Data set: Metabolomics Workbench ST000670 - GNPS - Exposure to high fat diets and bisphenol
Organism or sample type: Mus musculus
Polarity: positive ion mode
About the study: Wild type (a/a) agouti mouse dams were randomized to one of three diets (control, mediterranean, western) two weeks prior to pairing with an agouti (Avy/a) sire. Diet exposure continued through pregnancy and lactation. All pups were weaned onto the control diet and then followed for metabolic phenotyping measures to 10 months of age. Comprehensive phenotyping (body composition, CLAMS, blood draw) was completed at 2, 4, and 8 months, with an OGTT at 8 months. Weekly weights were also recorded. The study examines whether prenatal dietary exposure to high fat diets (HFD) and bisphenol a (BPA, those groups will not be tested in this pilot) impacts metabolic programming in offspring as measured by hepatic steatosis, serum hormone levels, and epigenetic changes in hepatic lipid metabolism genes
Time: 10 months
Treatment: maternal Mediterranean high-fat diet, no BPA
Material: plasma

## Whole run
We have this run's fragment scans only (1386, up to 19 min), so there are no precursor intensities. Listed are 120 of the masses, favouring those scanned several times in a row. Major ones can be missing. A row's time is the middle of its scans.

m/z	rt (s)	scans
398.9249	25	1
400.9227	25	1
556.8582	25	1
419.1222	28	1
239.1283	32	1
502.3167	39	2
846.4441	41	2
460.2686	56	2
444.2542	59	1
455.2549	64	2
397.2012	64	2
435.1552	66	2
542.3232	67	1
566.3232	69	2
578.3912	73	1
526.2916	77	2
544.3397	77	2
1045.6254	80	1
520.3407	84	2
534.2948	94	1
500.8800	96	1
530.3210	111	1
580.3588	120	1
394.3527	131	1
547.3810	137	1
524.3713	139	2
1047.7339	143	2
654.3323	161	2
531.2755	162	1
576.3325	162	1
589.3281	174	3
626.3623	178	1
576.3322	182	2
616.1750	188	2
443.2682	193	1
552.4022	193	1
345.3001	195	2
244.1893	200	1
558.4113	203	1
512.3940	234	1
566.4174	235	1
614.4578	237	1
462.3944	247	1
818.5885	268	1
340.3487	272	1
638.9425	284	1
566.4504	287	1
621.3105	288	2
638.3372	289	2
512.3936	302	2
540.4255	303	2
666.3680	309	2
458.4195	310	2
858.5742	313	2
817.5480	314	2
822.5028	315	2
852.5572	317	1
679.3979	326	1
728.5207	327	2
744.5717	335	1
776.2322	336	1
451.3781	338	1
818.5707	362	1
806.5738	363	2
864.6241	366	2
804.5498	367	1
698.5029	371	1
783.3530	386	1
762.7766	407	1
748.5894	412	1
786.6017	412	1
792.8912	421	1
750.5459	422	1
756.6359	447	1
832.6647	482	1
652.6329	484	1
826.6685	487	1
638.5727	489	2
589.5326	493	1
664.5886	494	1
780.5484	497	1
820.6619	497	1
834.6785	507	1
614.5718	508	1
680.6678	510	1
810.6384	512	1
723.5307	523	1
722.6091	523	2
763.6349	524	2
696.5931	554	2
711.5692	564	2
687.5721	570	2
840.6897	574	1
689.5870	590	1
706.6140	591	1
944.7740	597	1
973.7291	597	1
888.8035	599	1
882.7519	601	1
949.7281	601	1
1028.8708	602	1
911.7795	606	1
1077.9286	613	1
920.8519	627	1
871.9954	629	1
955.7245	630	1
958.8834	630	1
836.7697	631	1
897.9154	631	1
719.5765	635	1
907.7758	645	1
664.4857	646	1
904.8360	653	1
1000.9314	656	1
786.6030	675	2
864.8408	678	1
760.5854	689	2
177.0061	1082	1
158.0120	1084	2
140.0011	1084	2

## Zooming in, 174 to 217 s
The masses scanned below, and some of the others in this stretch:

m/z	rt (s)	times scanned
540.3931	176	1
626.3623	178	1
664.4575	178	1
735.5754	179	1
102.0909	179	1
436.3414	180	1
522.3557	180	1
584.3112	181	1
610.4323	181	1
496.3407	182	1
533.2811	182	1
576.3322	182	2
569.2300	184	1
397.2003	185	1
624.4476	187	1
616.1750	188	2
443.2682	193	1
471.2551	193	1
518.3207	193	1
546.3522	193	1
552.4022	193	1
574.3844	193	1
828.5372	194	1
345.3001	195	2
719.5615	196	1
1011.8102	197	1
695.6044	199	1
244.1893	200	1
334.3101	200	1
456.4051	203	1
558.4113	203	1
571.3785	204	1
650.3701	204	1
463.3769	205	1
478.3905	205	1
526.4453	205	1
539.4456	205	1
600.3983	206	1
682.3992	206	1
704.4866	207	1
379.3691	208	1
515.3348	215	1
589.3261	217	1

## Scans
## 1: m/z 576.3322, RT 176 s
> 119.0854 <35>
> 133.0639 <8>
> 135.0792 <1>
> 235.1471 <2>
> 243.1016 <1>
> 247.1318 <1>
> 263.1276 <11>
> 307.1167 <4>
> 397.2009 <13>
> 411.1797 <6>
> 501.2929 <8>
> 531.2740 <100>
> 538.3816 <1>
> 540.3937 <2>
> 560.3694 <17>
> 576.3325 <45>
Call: Formula candidates: C28H51NO9P+ 0.17. Losses from the precursor: C2H7N to 531.2740.

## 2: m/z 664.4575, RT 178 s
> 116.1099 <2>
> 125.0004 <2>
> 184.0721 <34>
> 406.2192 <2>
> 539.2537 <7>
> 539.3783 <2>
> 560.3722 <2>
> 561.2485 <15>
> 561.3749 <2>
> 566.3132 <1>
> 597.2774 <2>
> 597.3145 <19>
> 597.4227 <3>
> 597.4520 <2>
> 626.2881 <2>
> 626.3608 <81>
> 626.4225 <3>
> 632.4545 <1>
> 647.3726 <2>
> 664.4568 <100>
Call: Tentative composition C34H67NO9P+.

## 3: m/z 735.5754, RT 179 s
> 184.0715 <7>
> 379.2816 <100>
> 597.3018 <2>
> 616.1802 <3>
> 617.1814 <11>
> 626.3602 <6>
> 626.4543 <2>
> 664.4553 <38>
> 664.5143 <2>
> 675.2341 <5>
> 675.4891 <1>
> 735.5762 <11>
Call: Probably MG 18:1, C21H40O4, as [2M+Na]+. This ion alone may not settle the call. (p = 0.83)

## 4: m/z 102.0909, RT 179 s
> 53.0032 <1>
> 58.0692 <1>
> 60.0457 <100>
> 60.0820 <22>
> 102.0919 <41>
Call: Tentative composition C5H12NO+. (p = 0.80).
Peaks: 60.0457 C2H6NO+ (loss of C3H6); 60.0820 C3H10N+ (loss of C2H2O); 102.0919 precursor

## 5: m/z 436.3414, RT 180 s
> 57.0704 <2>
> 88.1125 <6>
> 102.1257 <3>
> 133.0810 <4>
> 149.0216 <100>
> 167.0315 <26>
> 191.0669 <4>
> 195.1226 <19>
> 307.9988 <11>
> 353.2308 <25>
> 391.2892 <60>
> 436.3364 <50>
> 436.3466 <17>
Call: Composition C26H46NO4+; not identified further. A better scan would help confirm this. Much of the strong signal is not assigned to this ion.

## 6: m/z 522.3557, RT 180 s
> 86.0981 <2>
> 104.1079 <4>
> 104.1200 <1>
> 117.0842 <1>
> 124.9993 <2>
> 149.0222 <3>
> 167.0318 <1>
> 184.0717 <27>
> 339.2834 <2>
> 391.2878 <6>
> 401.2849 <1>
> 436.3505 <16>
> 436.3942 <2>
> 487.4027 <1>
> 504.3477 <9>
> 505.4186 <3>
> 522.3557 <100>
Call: lysophosphatidylcholine; LPC 18:1; C26H52NO7P; [M+H]+.
Peaks: 104.1079 C5H14NO+; 124.9993 C2H6O4P+; 149.0222 C8H5O3+; 391.2878 C24H39O4+; 504.3477 C26H51NO6P+ (loss of H2O); 522.3557 precursor

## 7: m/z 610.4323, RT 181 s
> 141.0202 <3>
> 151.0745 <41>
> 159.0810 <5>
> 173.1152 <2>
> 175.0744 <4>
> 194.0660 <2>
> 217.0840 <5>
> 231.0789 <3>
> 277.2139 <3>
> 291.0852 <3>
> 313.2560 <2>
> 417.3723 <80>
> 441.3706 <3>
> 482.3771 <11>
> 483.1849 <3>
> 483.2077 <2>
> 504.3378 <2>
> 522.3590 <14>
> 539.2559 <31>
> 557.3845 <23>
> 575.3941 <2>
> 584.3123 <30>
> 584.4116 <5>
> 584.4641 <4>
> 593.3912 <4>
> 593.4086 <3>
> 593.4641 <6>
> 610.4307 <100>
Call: Ion C34H60NO8+, likely [M+NH4]+ of C34H56O8; structure open. (p = 0.93). Likely class: Prenol lipids.
Peaks: 151.0745 C9H11O2+; 159.0810 C11H11O+; 175.0744 C11H11O2+; 417.3723 C28H49O2+; 441.3706 C30H49O2+; 522.3590 C33H48NO4+; 557.3845 C34H53O6+ (loss of 2 H2O + NH3); 584.4116 C32H58NO8+ (loss of C2H2); 610.4307 precursor
Structure candidates for C34H56O8 [M+NH4]+, most likely first: Cc1c(OC2OC(C(=O)O)C(O)C(O)C2O)cc2c(c1C)OC(C)(CCCC(C)CCCC(C)CCCC(C)C)CC2 (in silico): 0.12; something else: 0.88

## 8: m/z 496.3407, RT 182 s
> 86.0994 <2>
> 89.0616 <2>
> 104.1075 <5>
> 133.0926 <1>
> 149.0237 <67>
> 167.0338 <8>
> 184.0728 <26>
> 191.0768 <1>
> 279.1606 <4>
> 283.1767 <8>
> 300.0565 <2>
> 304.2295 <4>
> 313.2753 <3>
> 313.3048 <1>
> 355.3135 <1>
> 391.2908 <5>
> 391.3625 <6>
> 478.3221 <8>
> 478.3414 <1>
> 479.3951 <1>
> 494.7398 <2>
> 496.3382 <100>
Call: Lipid: LPC 16:0 (C24H50NO7P, [M+H]+).
Peaks: 104.1075 C5H14NO+; 149.0237 C8H5O3+; 167.0338 C8H7O4+; 184.0728 C5H15NO4P+; 313.2753 C19H37O3+; 496.3382 precursor

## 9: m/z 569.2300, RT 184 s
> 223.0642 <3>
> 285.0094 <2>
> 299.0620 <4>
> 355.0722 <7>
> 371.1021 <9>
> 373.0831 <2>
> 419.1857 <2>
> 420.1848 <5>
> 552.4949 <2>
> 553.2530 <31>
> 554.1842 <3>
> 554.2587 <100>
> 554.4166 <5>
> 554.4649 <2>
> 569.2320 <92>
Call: Tentative composition C33H38KO6+. This ion alone may not settle the call. Much of the strong signal is not assigned to this ion.

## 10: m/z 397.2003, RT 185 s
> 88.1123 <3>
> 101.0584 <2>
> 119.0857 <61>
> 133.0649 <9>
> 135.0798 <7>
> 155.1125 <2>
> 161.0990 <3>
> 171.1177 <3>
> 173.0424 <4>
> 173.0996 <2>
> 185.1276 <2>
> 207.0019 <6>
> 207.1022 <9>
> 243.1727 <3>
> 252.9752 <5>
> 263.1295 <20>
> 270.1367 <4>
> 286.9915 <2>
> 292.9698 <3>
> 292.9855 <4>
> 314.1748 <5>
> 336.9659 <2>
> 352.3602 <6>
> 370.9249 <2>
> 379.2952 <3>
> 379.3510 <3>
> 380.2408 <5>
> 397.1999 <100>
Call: Fragments with one fitting formula: 119.0857 C9H11+, 88.1123 C5H14N+.

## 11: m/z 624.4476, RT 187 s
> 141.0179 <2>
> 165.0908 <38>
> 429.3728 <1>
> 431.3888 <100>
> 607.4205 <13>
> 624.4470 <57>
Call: Ion C35H62NO8+, likely [M+NH4]+ of C35H58O8; structure open. (p = 1.00). Likely class: Prenol lipids.
Peaks: 165.0908 C10H13O2+; 431.3888 C29H51O2+; 607.4205 C35H59O8+ (loss of NH3); 624.4470 precursor
Structure candidates for C35H58O8 [M+NH4]+, most likely first: Cc1c(C)c2c(c(C)c1OC1OC(C(=O)O)C(O)C(O)C1O)CCC(C)(CCCC(C)CCCC(C)CCCC(C)C)O2 (in silico): 0.23; something else: 0.77

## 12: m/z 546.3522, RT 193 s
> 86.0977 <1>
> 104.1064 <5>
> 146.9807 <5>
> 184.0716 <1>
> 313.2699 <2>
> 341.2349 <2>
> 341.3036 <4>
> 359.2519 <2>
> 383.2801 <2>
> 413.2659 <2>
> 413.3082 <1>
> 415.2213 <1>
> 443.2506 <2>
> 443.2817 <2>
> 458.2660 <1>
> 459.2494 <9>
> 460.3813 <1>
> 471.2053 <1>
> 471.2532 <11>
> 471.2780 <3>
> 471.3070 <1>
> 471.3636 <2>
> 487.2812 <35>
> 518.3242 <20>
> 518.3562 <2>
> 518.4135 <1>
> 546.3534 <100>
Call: Ion C26H54NNaO7P+, likely [M+Na]+ of C26H54NO7P; structure open. (p = 0.97). Likely class: Glycerophospholipids.
Peaks: 104.1064 C5H14NO+; 146.9807 C2H5NaO4P+; 341.3036 C21H41O3+; 443.2506 C21H41NaO6P+; 459.2494 C21H41NaO7P+ (loss of C5H13N); 487.2812 C23H45NaO7P+ (loss of C3H9N); 518.3242 C24H50NNaO7P+ (loss of C2H4); 518.3562 C25H54NNaO6P+ (loss of CO); 546.3534 precursor

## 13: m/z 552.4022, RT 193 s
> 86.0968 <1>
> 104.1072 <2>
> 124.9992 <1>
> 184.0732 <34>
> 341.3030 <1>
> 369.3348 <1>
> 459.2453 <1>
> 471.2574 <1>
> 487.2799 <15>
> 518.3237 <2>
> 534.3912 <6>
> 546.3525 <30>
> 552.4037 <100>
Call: LPC 20:0, C28H58NO7P, [M+H]+; lysophosphatidylcholine by its class-specific fragments.
Peaks: 104.1072 C5H14NO+; 184.0732 C5H15NO4P+; 534.3912 C28H57NO6P+ (loss of H2O); 552.4037 precursor

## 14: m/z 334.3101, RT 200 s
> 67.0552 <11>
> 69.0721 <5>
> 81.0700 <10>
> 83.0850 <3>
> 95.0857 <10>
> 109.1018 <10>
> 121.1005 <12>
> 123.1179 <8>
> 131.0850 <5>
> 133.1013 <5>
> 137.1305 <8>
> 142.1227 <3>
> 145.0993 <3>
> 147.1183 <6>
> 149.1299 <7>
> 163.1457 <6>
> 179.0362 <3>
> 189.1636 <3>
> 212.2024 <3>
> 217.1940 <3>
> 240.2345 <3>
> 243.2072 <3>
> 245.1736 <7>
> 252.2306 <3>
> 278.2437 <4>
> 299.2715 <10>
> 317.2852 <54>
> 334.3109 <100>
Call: Composition C22H40NO+; not identified further. (p = 0.99).
Peaks: 67.0552 C5H7+; 81.0700 C6H9+; 83.0850 C6H11+; 95.0857 C7H11+; 109.1018 C8H13+; 121.1005 C9H13+; 123.1179 C9H15+; 131.0850 C10H11+; 133.1013 C10H13+; 142.1227 C8H16NO+; 147.1183 C11H15+; 189.1636 C14H21+; 212.2024 C13H26NO+; 217.1940 C16H25+; 240.2345 C15H30NO+ (loss of C7H10); 252.2306 C16H30NO+ (loss of C6H10); 299.2715 C22H35+ (loss of H2O + NH3); 317.2852 C22H37O+ (loss of NH3); 334.3109 precursor

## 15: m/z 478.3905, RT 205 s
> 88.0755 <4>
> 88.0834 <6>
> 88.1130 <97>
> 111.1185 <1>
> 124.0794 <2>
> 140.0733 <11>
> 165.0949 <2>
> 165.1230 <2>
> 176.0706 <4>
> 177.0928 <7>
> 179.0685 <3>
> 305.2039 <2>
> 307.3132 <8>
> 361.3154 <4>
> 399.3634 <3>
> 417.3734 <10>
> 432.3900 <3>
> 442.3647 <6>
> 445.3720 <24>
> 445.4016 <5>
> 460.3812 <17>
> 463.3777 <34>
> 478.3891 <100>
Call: Tentative composition C29H52NO4+. (p = 0.75).
Peaks: 88.1130 C5H14N+; 176.0706 C10H10NO2+; 177.0928 C11H13O2+; 417.3734 C28H49O2+ (loss of CH3NO2); 442.3647 C29H48NO2+ (loss of 2 H2O); 460.3812 C29H50NO3+ (loss of H2O); 478.3891 precursor

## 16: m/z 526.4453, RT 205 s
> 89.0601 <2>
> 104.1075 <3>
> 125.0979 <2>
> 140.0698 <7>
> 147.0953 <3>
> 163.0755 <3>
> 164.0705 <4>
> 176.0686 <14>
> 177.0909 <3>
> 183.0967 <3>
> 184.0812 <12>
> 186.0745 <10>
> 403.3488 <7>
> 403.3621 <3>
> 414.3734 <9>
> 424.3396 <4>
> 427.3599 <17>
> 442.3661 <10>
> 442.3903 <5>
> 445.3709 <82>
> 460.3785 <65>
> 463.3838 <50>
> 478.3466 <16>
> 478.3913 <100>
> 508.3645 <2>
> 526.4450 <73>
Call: Formula candidates: C31H60NO5+ 0.25.

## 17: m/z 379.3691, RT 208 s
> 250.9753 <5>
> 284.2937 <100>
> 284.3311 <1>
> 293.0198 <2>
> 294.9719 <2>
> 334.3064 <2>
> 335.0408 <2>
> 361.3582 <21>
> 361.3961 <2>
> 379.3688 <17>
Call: Tentative composition C24H47N2O+. (p = 0.70).
Peaks: 284.2937 C18H38NO+ (loss of C6H9N); 361.3582 C24H45N2+ (loss of H2O); 379.3688 precursor

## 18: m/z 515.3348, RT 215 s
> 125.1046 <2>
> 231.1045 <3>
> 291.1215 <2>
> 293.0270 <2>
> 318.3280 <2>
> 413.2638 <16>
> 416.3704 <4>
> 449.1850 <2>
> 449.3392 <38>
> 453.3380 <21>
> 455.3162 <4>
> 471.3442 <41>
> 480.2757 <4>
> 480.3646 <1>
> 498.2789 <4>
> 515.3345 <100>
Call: Tentative composition C29H48NaO6+. (p = 0.71).
Peaks: 413.2638 C24H38NaO4+; 453.3380 C28H46NaO3+ (loss of CH2O3); 471.3442 C28H48NaO4+ (loss of CO2); 515.3345 precursor

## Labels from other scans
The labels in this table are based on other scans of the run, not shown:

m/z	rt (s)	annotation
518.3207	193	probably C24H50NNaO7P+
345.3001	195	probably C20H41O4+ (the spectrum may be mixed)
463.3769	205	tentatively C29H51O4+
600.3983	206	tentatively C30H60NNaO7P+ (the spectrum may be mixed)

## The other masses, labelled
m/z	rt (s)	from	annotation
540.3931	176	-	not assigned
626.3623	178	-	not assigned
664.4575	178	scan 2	tentatively C34H67NO9P+
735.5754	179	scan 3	likely MG 18:1, C21H40O4 [2M+Na]+
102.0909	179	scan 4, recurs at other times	tentatively C5H12NO+ (perhaps background, or a peak's tail)
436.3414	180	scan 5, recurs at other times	probably C26H46NO4+ (the spectrum may be mixed) (perhaps background, or a peak's tail)
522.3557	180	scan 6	LPC 18:1, C26H52NO7P [M+H]+
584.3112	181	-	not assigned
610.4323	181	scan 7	probably C34H56O8 [M+NH4]+
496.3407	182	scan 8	LPC 16:0, C24H50NO7P [M+H]+
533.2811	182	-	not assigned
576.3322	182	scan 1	not assigned
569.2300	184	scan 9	tentatively C33H38KO6+ (the spectrum may be mixed)
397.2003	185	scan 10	not assigned
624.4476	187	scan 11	probably C35H58O8 [M+NH4]+
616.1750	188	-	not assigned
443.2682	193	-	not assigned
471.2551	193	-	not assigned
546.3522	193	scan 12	probably C26H54NO7P [M+Na]+
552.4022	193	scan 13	LPC 20:0, C28H58NO7P [M+H]+
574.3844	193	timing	probably [M+Na]+ of the molecule that gives 552.4022 (LPC 20:0)
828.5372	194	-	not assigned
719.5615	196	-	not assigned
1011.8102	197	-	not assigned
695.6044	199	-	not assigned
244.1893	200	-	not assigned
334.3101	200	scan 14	C22H40NO+
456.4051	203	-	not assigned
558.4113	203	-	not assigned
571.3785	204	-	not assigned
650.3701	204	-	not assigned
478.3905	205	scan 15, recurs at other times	tentatively C29H52NO4+ (perhaps background, or a peak's tail)
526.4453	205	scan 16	not assigned
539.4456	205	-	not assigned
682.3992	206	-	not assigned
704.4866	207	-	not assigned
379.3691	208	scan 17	tentatively C24H47N2O+
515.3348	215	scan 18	tentatively C29H48NaO6+
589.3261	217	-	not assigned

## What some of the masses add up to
- At 193 s, 2 masses probably come from one molecule, LPC 20:0 (C28H58NO7P): 552.4022 [M+H]+ and 574.3844 [M+Na]+.